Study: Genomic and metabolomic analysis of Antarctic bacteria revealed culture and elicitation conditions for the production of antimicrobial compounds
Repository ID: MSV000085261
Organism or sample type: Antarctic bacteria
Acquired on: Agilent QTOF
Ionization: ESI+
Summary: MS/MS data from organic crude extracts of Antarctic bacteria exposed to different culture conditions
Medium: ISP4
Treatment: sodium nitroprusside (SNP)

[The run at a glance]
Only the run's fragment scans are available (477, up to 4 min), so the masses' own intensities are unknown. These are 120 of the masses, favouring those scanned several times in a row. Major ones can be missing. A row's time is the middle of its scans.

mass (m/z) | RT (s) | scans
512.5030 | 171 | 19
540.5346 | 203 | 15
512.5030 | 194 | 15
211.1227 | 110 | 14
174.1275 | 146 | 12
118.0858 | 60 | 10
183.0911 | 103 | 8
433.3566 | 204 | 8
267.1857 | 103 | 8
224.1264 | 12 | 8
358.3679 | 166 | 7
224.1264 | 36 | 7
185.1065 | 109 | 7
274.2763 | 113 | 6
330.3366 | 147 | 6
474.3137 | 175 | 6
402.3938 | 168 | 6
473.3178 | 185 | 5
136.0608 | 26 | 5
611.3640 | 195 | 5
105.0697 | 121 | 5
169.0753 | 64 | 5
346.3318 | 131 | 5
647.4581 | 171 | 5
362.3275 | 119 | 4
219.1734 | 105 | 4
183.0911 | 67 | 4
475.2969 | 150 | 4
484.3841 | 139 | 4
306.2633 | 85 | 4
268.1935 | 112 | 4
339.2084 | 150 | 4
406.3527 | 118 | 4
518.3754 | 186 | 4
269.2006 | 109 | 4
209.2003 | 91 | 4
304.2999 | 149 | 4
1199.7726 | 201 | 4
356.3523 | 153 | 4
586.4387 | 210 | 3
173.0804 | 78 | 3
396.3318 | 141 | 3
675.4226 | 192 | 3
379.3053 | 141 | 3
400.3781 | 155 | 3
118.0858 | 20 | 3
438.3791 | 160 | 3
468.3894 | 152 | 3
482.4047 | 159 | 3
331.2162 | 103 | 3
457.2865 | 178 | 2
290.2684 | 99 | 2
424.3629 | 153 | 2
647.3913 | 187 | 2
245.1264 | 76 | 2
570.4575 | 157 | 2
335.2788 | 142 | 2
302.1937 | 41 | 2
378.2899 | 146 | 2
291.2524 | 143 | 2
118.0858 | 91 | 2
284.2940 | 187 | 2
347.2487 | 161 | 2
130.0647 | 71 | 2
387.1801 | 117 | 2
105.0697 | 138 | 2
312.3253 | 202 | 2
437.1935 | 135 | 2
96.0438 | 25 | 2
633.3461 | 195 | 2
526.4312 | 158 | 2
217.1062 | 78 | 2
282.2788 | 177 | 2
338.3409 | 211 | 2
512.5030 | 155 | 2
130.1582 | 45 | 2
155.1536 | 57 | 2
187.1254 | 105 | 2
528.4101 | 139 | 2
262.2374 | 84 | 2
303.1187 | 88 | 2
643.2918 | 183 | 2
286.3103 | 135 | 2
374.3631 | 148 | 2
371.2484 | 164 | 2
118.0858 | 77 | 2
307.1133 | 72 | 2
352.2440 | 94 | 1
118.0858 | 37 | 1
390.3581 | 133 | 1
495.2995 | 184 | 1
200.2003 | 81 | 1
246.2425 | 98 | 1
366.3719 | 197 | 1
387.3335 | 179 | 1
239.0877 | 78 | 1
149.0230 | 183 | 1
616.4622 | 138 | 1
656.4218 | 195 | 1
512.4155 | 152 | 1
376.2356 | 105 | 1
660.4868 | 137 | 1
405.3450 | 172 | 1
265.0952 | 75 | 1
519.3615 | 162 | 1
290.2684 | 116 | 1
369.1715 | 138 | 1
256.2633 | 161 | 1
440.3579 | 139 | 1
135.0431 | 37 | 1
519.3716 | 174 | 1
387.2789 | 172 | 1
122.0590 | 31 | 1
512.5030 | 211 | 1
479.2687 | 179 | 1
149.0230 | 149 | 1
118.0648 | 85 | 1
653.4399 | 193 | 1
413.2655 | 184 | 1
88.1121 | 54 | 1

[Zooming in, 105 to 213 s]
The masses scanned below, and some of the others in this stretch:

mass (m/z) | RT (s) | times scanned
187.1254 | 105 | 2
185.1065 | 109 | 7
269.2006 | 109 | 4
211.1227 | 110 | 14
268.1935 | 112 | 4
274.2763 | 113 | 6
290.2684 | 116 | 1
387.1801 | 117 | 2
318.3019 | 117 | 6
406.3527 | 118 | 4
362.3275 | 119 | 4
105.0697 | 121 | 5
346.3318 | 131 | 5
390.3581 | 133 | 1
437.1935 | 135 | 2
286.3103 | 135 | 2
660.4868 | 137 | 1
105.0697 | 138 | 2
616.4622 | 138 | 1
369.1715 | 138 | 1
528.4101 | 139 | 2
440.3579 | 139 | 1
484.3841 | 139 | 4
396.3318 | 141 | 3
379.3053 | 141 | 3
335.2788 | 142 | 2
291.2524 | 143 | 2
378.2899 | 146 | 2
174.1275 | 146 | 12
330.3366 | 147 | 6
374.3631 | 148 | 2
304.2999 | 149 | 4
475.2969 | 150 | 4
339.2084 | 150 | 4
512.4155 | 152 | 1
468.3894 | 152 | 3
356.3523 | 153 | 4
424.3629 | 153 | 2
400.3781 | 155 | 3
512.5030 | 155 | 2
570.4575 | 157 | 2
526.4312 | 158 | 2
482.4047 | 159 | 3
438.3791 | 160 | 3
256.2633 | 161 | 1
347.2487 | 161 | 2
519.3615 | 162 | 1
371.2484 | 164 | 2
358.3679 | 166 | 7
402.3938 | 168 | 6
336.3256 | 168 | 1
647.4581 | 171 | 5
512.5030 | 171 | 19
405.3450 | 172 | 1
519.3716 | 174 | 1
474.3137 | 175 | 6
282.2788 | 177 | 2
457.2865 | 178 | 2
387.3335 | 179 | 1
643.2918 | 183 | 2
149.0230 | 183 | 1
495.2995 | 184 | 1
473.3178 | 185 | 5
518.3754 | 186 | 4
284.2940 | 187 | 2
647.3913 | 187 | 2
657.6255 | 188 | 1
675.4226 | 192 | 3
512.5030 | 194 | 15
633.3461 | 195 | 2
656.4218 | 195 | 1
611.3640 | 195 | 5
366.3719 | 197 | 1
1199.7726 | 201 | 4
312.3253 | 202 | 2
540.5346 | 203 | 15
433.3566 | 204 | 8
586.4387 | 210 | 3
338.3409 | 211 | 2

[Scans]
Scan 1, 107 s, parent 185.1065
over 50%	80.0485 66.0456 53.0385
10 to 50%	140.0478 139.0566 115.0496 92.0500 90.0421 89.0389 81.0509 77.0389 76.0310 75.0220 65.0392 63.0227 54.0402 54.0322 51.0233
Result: Ion C12H13N2+, likely [M+H]+ of C12H12N2; structure open.
Peaks:
  51.0233 C4H3+
  53.0385 C4H5+
  54.0322 C3H4N+
  63.0227 C5H3+
  65.0392 C5H5+
  77.0389 C6H5+
  80.0485 C5H6N+
  89.0389 C7H5+
  92.0500 C6H6N+
  140.0478 C10H6N+

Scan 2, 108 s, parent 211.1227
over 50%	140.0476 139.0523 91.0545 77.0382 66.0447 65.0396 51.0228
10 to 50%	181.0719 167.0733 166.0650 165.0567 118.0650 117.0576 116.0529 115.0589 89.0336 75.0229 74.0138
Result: Ion C14H15N2+, likely [M+H]+ of C14H14N2; structure open.
Peaks:
  51.0228 C4H3+
  65.0396 C5H5+
  77.0382 C6H5+
  91.0545 C7H7+
  118.0650 C8H8N+
  139.0523 C11H7+
  140.0476 C10H6N+
  166.0650 C12H8N+
Ranked candidates for C14H14N2 [M+H]+:
  N,N-diphenylaziridin-1-amine, c1ccc(N(c2ccccc2)N2CC2)cc1 0.07
  2-ethenyl-1,1-diphenylhydrazine, C=CNN(c1ccccc1)c1ccccc1 0.05
  something else 0.88

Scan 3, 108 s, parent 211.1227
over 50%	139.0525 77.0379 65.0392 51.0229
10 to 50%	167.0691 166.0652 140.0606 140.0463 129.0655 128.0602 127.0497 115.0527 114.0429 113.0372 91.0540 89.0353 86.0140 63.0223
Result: Ion C14H15N2+, likely [M+H]+ of C14H14N2; structure open.
Peaks:
  51.0229 C4H3+
  63.0223 C5H3+
  65.0392 C5H5+
  77.0379 C6H5+
  91.0540 C7H7+
  113.0372 C9H5+
  115.0527 C9H7+
  139.0525 C11H7+
  166.0652 C12H8N+
Ranked candidates for C14H14N2 [M+H]+:
  N,N-diphenylaziridin-1-amine, c1ccc(N(c2ccccc2)N2CC2)cc1 0.07
  2-ethenyl-1,1-diphenylhydrazine, C=CNN(c1ccccc1)c1ccccc1 0.05
  something else 0.88

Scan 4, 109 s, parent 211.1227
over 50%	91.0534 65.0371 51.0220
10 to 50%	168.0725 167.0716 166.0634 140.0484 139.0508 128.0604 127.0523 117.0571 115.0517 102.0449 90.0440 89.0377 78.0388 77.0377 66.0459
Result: Ion C14H15N2+, likely [M+H]+ of C14H14N2; structure open.
Peaks:
  51.0220 C4H3+
  65.0371 C5H5+
  77.0377 C6H5+
  89.0377 C7H5+
  91.0534 C7H7+
  127.0523 C10H7+
  140.0484 C10H6N+
  166.0634 C12H8N+
Ranked candidates for C14H14N2 [M+H]+:
  N,N-diphenylaziridin-1-amine, c1ccc(N(c2ccccc2)N2CC2)cc1 0.07
  2-ethenyl-1,1-diphenylhydrazine, C=CNN(c1ccccc1)c1ccccc1 0.05
  something else 0.88

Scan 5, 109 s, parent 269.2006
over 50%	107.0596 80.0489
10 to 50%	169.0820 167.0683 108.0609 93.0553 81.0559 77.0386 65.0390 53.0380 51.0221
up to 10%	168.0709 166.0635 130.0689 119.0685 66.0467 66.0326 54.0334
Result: [M+H]+ of C18H24N2, probably 6PPD, CC(C)CC(C)Nc1ccc(Nc2ccccc2)cc1. Likely class: Organonitrogen compounds.
Peaks:
  51.0221 C4H3+
  53.0380 C4H5+
  54.0334 C3H4N+
  65.0390 C5H5+
  66.0326 C4H4N+
  77.0386 C6H5+ phenyl
  80.0489 C5H6N+
  107.0596 C6H7N2+
Ranked candidates for C18H24N2 [M+H]+:
  6PPD, CC(C)CC(C)Nc1ccc(Nc2ccccc2)cc1 0.87
  4-N-hexan-2-yl-1-N-phenylbenzene-1,4-diamine, CCCCC(C)Nc1ccc(Nc2ccccc2)cc1 0.04
  something else 0.09

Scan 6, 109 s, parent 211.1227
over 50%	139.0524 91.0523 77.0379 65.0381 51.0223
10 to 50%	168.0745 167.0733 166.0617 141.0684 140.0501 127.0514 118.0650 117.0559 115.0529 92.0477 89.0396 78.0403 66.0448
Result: Ion C14H15N2+, likely [M+H]+ of C14H14N2; structure open.
Peaks:
  51.0223 C4H3+
  65.0381 C5H5+
  77.0379 C6H5+
  89.0396 C7H5+
  91.0523 C7H7+
  92.0477 C6H6N+
  115.0529 C9H7+
  118.0650 C8H8N+
  139.0524 C11H7+
  140.0501 C10H6N+
  141.0684 C11H9+
Ranked candidates for C14H14N2 [M+H]+:
  N,N-diphenylaziridin-1-amine, c1ccc(N(c2ccccc2)N2CC2)cc1 0.07
  2-ethenyl-1,1-diphenylhydrazine, C=CNN(c1ccccc1)c1ccccc1 0.05
  something else 0.88

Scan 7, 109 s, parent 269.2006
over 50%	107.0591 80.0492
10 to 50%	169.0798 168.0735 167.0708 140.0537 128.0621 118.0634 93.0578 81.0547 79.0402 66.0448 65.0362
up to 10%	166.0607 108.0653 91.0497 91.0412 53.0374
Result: [M+H]+ of C18H24N2, probably 6PPD, CC(C)CC(C)Nc1ccc(Nc2ccccc2)cc1.
Peaks:
  53.0374 C4H5+
  80.0492 C5H6N+
  107.0591 C6H7N2+
  118.0634 C8H8N+
Ranked candidates for C18H24N2 [M+H]+:
  6PPD, CC(C)CC(C)Nc1ccc(Nc2ccccc2)cc1 0.86
  4-N-hexan-2-yl-1-N-phenylbenzene-1,4-diamine, CCCCC(C)Nc1ccc(Nc2ccccc2)cc1 0.04
  something else 0.10

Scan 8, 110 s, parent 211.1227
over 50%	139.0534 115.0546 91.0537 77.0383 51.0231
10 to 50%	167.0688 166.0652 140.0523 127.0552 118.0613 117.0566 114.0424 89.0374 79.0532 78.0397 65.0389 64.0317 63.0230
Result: Ion C14H15N2+, likely [M+H]+ of C14H14N2; structure open.
Peaks:
  51.0231 C4H3+
  63.0230 C5H3+
  65.0389 C5H5+
  77.0383 C6H5+
  79.0532 C6H7+
  89.0374 C7H5+
  91.0537 C7H7+
  115.0546 C9H7+
  127.0552 C10H7+
  139.0534 C11H7+
  166.0652 C12H8N+
Ranked candidates for C14H14N2 [M+H]+:
  N,N-diphenylaziridin-1-amine, c1ccc(N(c2ccccc2)N2CC2)cc1 0.07
  2-ethenyl-1,1-diphenylhydrazine, C=CNN(c1ccccc1)c1ccccc1 0.05
  something else 0.88

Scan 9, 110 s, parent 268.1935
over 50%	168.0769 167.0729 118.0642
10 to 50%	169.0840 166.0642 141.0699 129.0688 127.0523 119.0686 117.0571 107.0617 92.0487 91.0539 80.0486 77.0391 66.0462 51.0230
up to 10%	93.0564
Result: Small ions: 77.0391 C6H5+, 51.0230 C4H3+.

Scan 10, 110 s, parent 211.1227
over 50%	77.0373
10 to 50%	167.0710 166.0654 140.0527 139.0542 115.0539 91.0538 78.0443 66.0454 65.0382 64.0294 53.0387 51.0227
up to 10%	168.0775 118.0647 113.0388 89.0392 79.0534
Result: Ion C14H15N2+, likely [M+H]+ of C14H14N2; structure open.
Peaks:
  51.0227 C4H3+
  53.0387 C4H5+
  65.0382 C5H5+
  77.0373 C6H5+
  79.0534 C6H7+
  89.0392 C7H5+
  91.0538 C7H7+
  113.0388 C9H5+
  115.0539 C9H7+
  118.0647 C8H8N+
  139.0542 C11H7+
  166.0654 C12H8N+
Ranked candidates for C14H14N2 [M+H]+:
  N,N-diphenylaziridin-1-amine, c1ccc(N(c2ccccc2)N2CC2)cc1 0.07
  2-ethenyl-1,1-diphenylhydrazine, C=CNN(c1ccccc1)c1ccccc1 0.05
  something else 0.88

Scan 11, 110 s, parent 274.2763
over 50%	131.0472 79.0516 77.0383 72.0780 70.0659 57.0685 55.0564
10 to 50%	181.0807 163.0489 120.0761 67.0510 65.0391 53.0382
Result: Small ions: 70.0659 C4H8N+, 65.0391 C5H5+, 57.0685 C4H9+.

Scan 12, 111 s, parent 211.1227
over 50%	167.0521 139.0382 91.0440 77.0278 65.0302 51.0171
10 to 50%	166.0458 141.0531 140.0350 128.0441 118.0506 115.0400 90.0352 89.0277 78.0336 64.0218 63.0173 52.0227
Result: Tentative composition C14H15N2+. A better scan would help confirm this. Much of the strong signal is not assigned to this ion.

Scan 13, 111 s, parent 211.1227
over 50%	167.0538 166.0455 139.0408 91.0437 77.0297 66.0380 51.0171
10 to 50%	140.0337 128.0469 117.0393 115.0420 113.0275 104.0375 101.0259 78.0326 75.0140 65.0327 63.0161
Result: Tentative composition C14H15N2+. A better scan would help confirm this. Much of the strong signal is not assigned to this ion.

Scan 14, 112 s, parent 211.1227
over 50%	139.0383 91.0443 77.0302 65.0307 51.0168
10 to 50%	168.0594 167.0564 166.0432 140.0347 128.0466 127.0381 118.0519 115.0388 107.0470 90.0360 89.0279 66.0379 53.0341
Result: Tentative composition C14H15N2+. A better scan would help confirm this. Much of the strong signal is not assigned to this ion.

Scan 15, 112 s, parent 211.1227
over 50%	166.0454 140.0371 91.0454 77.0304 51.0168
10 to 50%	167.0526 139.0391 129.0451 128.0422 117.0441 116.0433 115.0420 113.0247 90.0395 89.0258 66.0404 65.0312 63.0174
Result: Tentative composition C14H15N2+. A better scan would help confirm this. Much of the strong signal is not assigned to this ion.

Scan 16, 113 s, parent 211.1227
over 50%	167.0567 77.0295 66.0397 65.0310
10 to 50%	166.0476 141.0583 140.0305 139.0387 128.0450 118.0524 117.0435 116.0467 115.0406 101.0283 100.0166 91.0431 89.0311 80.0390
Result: Tentative composition C14H15N2+. A better scan would help confirm this. Much of the strong signal is not assigned to this ion.

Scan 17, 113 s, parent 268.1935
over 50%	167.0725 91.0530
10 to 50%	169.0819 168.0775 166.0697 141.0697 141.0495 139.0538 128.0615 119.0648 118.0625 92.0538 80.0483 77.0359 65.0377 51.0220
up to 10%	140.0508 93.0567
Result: No annotation.

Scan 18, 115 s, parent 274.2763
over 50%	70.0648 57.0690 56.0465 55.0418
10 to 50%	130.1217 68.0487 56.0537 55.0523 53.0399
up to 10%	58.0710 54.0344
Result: [M+H]+ of C16H35NO2; probably Lauryldiethanolamine, CCCCCCCCCCCCN(CCO)CCO or a near isomer. Likely class: Organonitrogen compounds.
Peaks:
  53.0399 C4H5+
  54.0344 C3H4N+
  57.0690 C4H9+
  68.0487 C4H6N+
  70.0648 C4H8N+
  130.1217 C7H16NO+

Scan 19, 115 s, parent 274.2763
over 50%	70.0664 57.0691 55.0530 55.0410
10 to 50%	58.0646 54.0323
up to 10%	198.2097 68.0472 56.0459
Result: [M+H]+ of C16H35NO2; probably Lauryldiethanolamine, CCCCCCCCCCCCN(CCO)CCO or a near isomer.
Peaks:
  54.0323 C3H4N+
  55.0530 C4H7+
  57.0691 C4H9+
  58.0646 C3H8N+
  70.0664 C4H8N+

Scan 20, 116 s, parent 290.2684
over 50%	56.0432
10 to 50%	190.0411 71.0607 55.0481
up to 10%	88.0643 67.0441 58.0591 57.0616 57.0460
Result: Tentative composition C16H36NO3+. A better scan would help confirm this. Much of the strong signal is not assigned to this ion.

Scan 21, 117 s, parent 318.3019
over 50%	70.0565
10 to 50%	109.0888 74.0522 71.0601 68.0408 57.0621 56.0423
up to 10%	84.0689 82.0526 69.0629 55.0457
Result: Tentative composition C18H40NO3+. A better scan would help confirm this. Much of the strong signal is not assigned to this ion.

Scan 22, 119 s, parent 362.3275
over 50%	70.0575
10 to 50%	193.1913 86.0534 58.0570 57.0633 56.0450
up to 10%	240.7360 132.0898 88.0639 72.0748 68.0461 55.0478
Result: Tentative composition C20H44NO4+. A better scan would help confirm this. Much of the strong signal is not assigned to this ion.

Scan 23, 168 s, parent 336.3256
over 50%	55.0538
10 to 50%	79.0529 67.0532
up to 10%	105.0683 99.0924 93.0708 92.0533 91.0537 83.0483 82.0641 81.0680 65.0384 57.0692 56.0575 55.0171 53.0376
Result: Composition C22H42NO+; not identified further.
Peaks:
  53.0376 C4H5+
  55.0538 C4H7+
  57.0692 C4H9+
  67.0532 C5H7+
  79.0529 C6H7+
  81.0680 C6H9+
  82.0641 C5H8N+
  83.0483 C5H7O+
  91.0537 C7H7+
  93.0708 C7H9+

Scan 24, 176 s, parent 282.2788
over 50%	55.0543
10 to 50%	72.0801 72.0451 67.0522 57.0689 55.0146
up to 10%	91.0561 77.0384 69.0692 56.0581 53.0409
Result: Ion C18H36NO+, likely [M+H]+ of C18H35NO; structure open.
Peaks:
  55.0543 C4H7+
  57.0689 C4H9+
  72.0451 C3H6NO+
  72.0801 C4H10N+
  77.0384 C6H5+

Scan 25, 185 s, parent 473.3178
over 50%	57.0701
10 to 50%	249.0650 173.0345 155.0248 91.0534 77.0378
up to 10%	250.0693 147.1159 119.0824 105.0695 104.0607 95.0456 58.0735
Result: Composition C29H46O3P+; not identified further.
Peaks:
  57.0701 C4H9+
  77.0378 C6H5+
  91.0534 C7H7+
  105.0695 C8H9+
  147.1159 C11H15+
  173.0345 C7H10O3P+
  249.0650 C13H14O3P+

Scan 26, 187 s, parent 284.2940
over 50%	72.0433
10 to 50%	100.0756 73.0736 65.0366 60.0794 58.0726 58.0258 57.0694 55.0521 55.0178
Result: Ion C18H38NO+, likely [M+H]+ of C18H37NO; structure open. Likely class: Fatty Acyls.
Peaks:
  55.0178 C3H3O+
  57.0694 C4H9+
  60.0794 C3H10N+
  72.0433 C3H6NO+
  100.0756 C5H10NO+

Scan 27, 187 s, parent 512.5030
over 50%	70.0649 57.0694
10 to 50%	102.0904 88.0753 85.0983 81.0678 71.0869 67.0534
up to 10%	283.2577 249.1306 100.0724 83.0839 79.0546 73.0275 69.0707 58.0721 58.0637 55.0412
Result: Candidate ion formulas, none certain: C32H66NO3+ 0.68. If C32H66NO3+: fragment formulas: 102.0904 C5H12NO+, 88.0753 C4H10NO+, 83.0839 C6H11+, 73.0275 C3H5O2+, 71.0869 C5H11+, 70.0649 C4H8N+, 69.0707 C5H9+, 67.0534 C5H7+, 58.0637 C3H8N+, 57.0694 C4H9+.

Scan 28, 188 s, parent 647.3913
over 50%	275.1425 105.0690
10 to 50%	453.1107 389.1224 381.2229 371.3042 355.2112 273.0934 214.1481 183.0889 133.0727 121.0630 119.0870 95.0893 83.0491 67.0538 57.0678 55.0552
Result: Small ions: 55.0552 C4H7+.

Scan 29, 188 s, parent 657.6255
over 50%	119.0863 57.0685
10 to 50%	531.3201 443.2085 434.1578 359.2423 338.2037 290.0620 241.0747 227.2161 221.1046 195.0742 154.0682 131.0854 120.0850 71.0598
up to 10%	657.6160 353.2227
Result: Small ions: 131.0854 C10H11+, 71.0598 C3H7N2+, 57.0685 C4H9+.

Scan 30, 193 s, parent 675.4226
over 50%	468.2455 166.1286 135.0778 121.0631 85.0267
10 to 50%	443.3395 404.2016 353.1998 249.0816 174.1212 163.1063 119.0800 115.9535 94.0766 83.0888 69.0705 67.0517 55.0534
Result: Small ions: 119.0800 C4H11N2O2+, 69.0705 C5H9+, 55.0534 C4H7+.

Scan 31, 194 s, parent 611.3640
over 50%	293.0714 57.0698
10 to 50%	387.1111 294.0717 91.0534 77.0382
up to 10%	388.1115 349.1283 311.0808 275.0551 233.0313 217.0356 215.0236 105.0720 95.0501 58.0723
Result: Ion C40H52O3P+, likely [M+H]+ of C40H51O3P; structure open. Likely class: Benzene and substituted derivatives.
Peaks:
  57.0698 C4H9+
  77.0382 C6H5+
  91.0534 C7H7+
  311.0808 C18H16O3P+
  387.1111 C24H20O3P+
Ranked candidates for C40H51O3P [M+H]+:
  CC(C)(C)c1ccc(OP(=O)(Oc2ccc(C(C)(C)C)cc2C(C)(C)C)c2ccc(-c3ccccc3)cc2)c(C(C)(C)C)c1 0.07
  CC(C)(C)c1ccc(OP(Oc2ccccc2-c2ccccc2)Oc2ccc(C(C)(C)C)cc2C(C)(C)C)c(C(C)(C)C)c1 (in silico) 0.05
  CC(C)(C)c1ccc(OP(Oc2ccc(-c3ccccc3)cc2)Oc2ccc(C(C)(C)C)cc2C(C)(C)C)c(C(C)(C)C)c1 (in silico) 0.03
  something else 0.85

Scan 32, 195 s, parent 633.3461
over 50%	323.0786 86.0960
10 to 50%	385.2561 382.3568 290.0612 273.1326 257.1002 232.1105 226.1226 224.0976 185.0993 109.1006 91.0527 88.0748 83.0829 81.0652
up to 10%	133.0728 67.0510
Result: Comes out with scan 31, and together they fit one molecule, C40H51O3P, as [M+H]+ there and [M+Na]+ here. Going by this scan only: Small ions: 88.0748 C4H10NO+, 86.0960 C5H12N+.

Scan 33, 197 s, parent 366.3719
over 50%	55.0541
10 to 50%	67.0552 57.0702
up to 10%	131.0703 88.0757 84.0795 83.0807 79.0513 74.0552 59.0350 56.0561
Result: Candidate ion formulas, none certain: C24H48NO+ 0.88. The first would be C24H47NO as [M+H]+. If C24H48NO+: fragments: 88.0757 C4H10NO+, 84.0795 C5H10N+, 67.0552 C5H7+, 57.0702 C4H9+, 55.0541 C4H7+.

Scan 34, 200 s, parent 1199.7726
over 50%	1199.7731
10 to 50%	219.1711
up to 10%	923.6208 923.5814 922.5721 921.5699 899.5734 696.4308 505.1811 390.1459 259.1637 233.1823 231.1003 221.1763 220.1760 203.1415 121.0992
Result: [M+Na]+ of C73H108O12, probably Antioxidant 1010, CC(C)(C)c1cc(CCC(=O)OCC(COC(=O)CCc2cc(C(C)(C)C)c(O)c(C(C)(C)C)c2)(COC(=O)CCc2cc(C(C)(C)C)c(O)c(C(C)(C)C)c2)COC(=O)CCc2cc(C(C)(C)C)c(O)c(C(C)(C)C)c2)cc(C(C)(C)C)c1O.
Peaks:
  219.1711 C13H24NaO+
  1199.7731 C73H108NaO12+ (precursor)
Ranked candidates for C73H108O12 [M+Na]+:
  Antioxidant 1010, CC(C)(C)c1cc(CCC(=O)OCC(COC(=O)CCc2cc(C(C)(C)C)c(O)c(C(C)(C)C)c2)(COC(=O)CCc2cc(C(C)(C)C)c(O)c(C(C)(C)C)c2)COC(=O)CCc2cc(C(C)(C)C)c(O)c(C(C)(C)C)c2)cc(C(C)(C)C)c1O 0.89
  something else 0.11

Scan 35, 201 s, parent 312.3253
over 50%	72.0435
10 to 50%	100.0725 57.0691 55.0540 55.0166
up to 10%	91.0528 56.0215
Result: Ion C20H42NO+, likely [M+H]+ of C20H41NO; structure open. Likely class: Fatty Acyls.
Peaks:
  55.0166 C3H3O+
  55.0540 C4H7+
  57.0691 C4H9+
  72.0435 C3H6NO+

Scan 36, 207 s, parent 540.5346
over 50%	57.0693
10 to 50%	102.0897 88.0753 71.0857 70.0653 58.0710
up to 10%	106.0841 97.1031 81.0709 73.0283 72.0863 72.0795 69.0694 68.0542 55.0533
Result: Candidate ion formulas, none certain: C34H70NO3+ 0.73. The first would be C34H69NO3 as [M+H]+. If C34H70NO3+: assigned ions: 102.0897 C5H12NO+, 88.0753 C4H10NO+, 81.0709 C6H9+, 72.0795 C4H10N+, 71.0857 C5H11+, 70.0653 C4H8N+, 69.0694 C5H9+, 57.0693 C4H9+, 55.0533 C4H7+.

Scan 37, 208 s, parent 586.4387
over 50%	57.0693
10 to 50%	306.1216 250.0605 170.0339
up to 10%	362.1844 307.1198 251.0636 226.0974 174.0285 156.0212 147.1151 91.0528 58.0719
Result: Tentative composition C36H61NO3P+.
Peaks:
  57.0693 C4H9+
  91.0528 C7H7+
  147.1151 C11H15+
  250.0605 C12H13NO3P+
  306.1216 C16H21NO3P+

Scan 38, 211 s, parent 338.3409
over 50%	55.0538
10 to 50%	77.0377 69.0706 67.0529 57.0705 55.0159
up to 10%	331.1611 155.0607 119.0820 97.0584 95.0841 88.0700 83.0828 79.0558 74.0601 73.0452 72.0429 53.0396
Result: Composition C22H44NO+; not identified further. Likely class: Fatty Acyls.
Peaks:
  53.0396 C4H5+
  55.0538 C4H7+
  57.0705 C4H9+
  67.0529 C5H7+
  69.0706 C5H9+
  72.0429 C3H6NO+
  74.0601 C3H8NO+
  77.0377 C6H5+
  95.0841 C7H11+

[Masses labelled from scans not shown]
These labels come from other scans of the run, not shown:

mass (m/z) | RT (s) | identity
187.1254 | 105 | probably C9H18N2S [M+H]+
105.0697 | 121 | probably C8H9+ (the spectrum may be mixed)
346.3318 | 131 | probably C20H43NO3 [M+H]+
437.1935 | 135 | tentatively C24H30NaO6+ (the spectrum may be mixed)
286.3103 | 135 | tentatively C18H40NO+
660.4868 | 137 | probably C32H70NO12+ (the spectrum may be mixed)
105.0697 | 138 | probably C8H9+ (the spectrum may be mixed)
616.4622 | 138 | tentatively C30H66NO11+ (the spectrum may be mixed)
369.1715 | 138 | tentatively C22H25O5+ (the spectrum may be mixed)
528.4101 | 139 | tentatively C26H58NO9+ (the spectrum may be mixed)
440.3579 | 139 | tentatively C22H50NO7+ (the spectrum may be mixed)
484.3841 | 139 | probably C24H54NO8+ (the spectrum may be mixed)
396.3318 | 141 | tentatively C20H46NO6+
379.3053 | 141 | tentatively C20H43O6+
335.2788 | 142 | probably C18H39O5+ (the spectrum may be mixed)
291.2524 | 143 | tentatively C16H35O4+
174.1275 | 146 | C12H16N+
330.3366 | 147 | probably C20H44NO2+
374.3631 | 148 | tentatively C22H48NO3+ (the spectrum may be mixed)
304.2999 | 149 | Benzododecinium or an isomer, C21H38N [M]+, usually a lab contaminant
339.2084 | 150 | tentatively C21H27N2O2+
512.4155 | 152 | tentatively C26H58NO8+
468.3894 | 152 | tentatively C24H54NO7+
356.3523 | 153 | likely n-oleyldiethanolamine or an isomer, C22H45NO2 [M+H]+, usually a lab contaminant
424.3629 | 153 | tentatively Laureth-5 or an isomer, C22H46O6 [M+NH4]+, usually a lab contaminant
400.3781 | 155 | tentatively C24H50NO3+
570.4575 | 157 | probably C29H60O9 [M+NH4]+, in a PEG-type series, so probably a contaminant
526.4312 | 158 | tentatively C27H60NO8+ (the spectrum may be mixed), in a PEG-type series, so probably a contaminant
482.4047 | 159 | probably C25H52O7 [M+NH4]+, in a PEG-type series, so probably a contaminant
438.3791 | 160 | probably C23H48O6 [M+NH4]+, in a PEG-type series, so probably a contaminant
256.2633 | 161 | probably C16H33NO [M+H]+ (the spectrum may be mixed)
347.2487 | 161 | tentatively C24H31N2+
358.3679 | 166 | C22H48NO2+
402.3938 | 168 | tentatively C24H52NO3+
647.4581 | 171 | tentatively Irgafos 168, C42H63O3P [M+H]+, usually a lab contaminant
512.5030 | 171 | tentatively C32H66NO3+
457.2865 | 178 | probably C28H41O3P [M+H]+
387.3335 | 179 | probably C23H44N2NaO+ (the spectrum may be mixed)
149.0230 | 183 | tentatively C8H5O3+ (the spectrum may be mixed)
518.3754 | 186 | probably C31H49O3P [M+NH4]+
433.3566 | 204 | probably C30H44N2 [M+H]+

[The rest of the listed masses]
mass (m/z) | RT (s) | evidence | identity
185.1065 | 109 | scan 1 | probably C12H12N2 [M+H]+
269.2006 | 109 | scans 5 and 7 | likely 6PPD, C18H24N2 [M+H]+, usually a lab contaminant
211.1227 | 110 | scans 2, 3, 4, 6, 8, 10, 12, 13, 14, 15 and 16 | probably C14H14N2 [M+H]+
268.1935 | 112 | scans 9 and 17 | unlabelled
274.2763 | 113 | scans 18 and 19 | likely Lauryldiethanolamine or an isomer, C16H35NO2 [M+H]+, usually a lab contaminant
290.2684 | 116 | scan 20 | tentatively C16H36NO3+ (the spectrum may be mixed)
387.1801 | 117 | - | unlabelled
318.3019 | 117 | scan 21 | tentatively C18H40NO3+ (the spectrum may be mixed)
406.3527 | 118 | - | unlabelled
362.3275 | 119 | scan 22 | tentatively C20H44NO4+ (the spectrum may be mixed)
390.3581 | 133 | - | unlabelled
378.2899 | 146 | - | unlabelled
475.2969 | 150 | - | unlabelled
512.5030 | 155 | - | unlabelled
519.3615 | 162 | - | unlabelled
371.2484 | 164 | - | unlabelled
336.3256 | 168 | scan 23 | C22H42NO+
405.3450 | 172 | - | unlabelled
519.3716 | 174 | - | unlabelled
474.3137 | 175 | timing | probably [M+NH4]+ of the molecule that gives 457.2865 (C28H41O3P)
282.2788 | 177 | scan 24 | probably C18H35NO [M+H]+
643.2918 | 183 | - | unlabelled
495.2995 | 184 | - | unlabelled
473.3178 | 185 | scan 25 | C29H46O3P+
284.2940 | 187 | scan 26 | probably C18H37NO [M+H]+
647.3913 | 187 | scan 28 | unlabelled
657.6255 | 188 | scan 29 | unlabelled
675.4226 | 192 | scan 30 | unlabelled
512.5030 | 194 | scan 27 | unlabelled
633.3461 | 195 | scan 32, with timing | probably [M+Na]+ of the molecule that gives 611.3640 (C40H51O3P)
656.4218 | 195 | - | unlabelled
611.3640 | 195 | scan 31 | probably C40H51O3P [M+H]+
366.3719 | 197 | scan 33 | unlabelled
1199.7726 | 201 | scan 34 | likely Antioxidant 1010, C73H108O12 [M+Na]+, usually a lab contaminant
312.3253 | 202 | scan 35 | probably C20H41NO [M+H]+
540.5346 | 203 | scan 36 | unlabelled
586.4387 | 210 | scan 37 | tentatively C36H61NO3P+
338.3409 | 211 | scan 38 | C22H44NO+

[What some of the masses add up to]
- At 178 s, 2 masses probably come from one molecule, C28H41O3P: 457.2865 [M+H]+ and 474.3137 [M+NH4]+.
- At 195 s, 2 masses probably come from one molecule, C40H51O3P: 611.3640 [M+H]+ and 633.3461 [M+Na]+.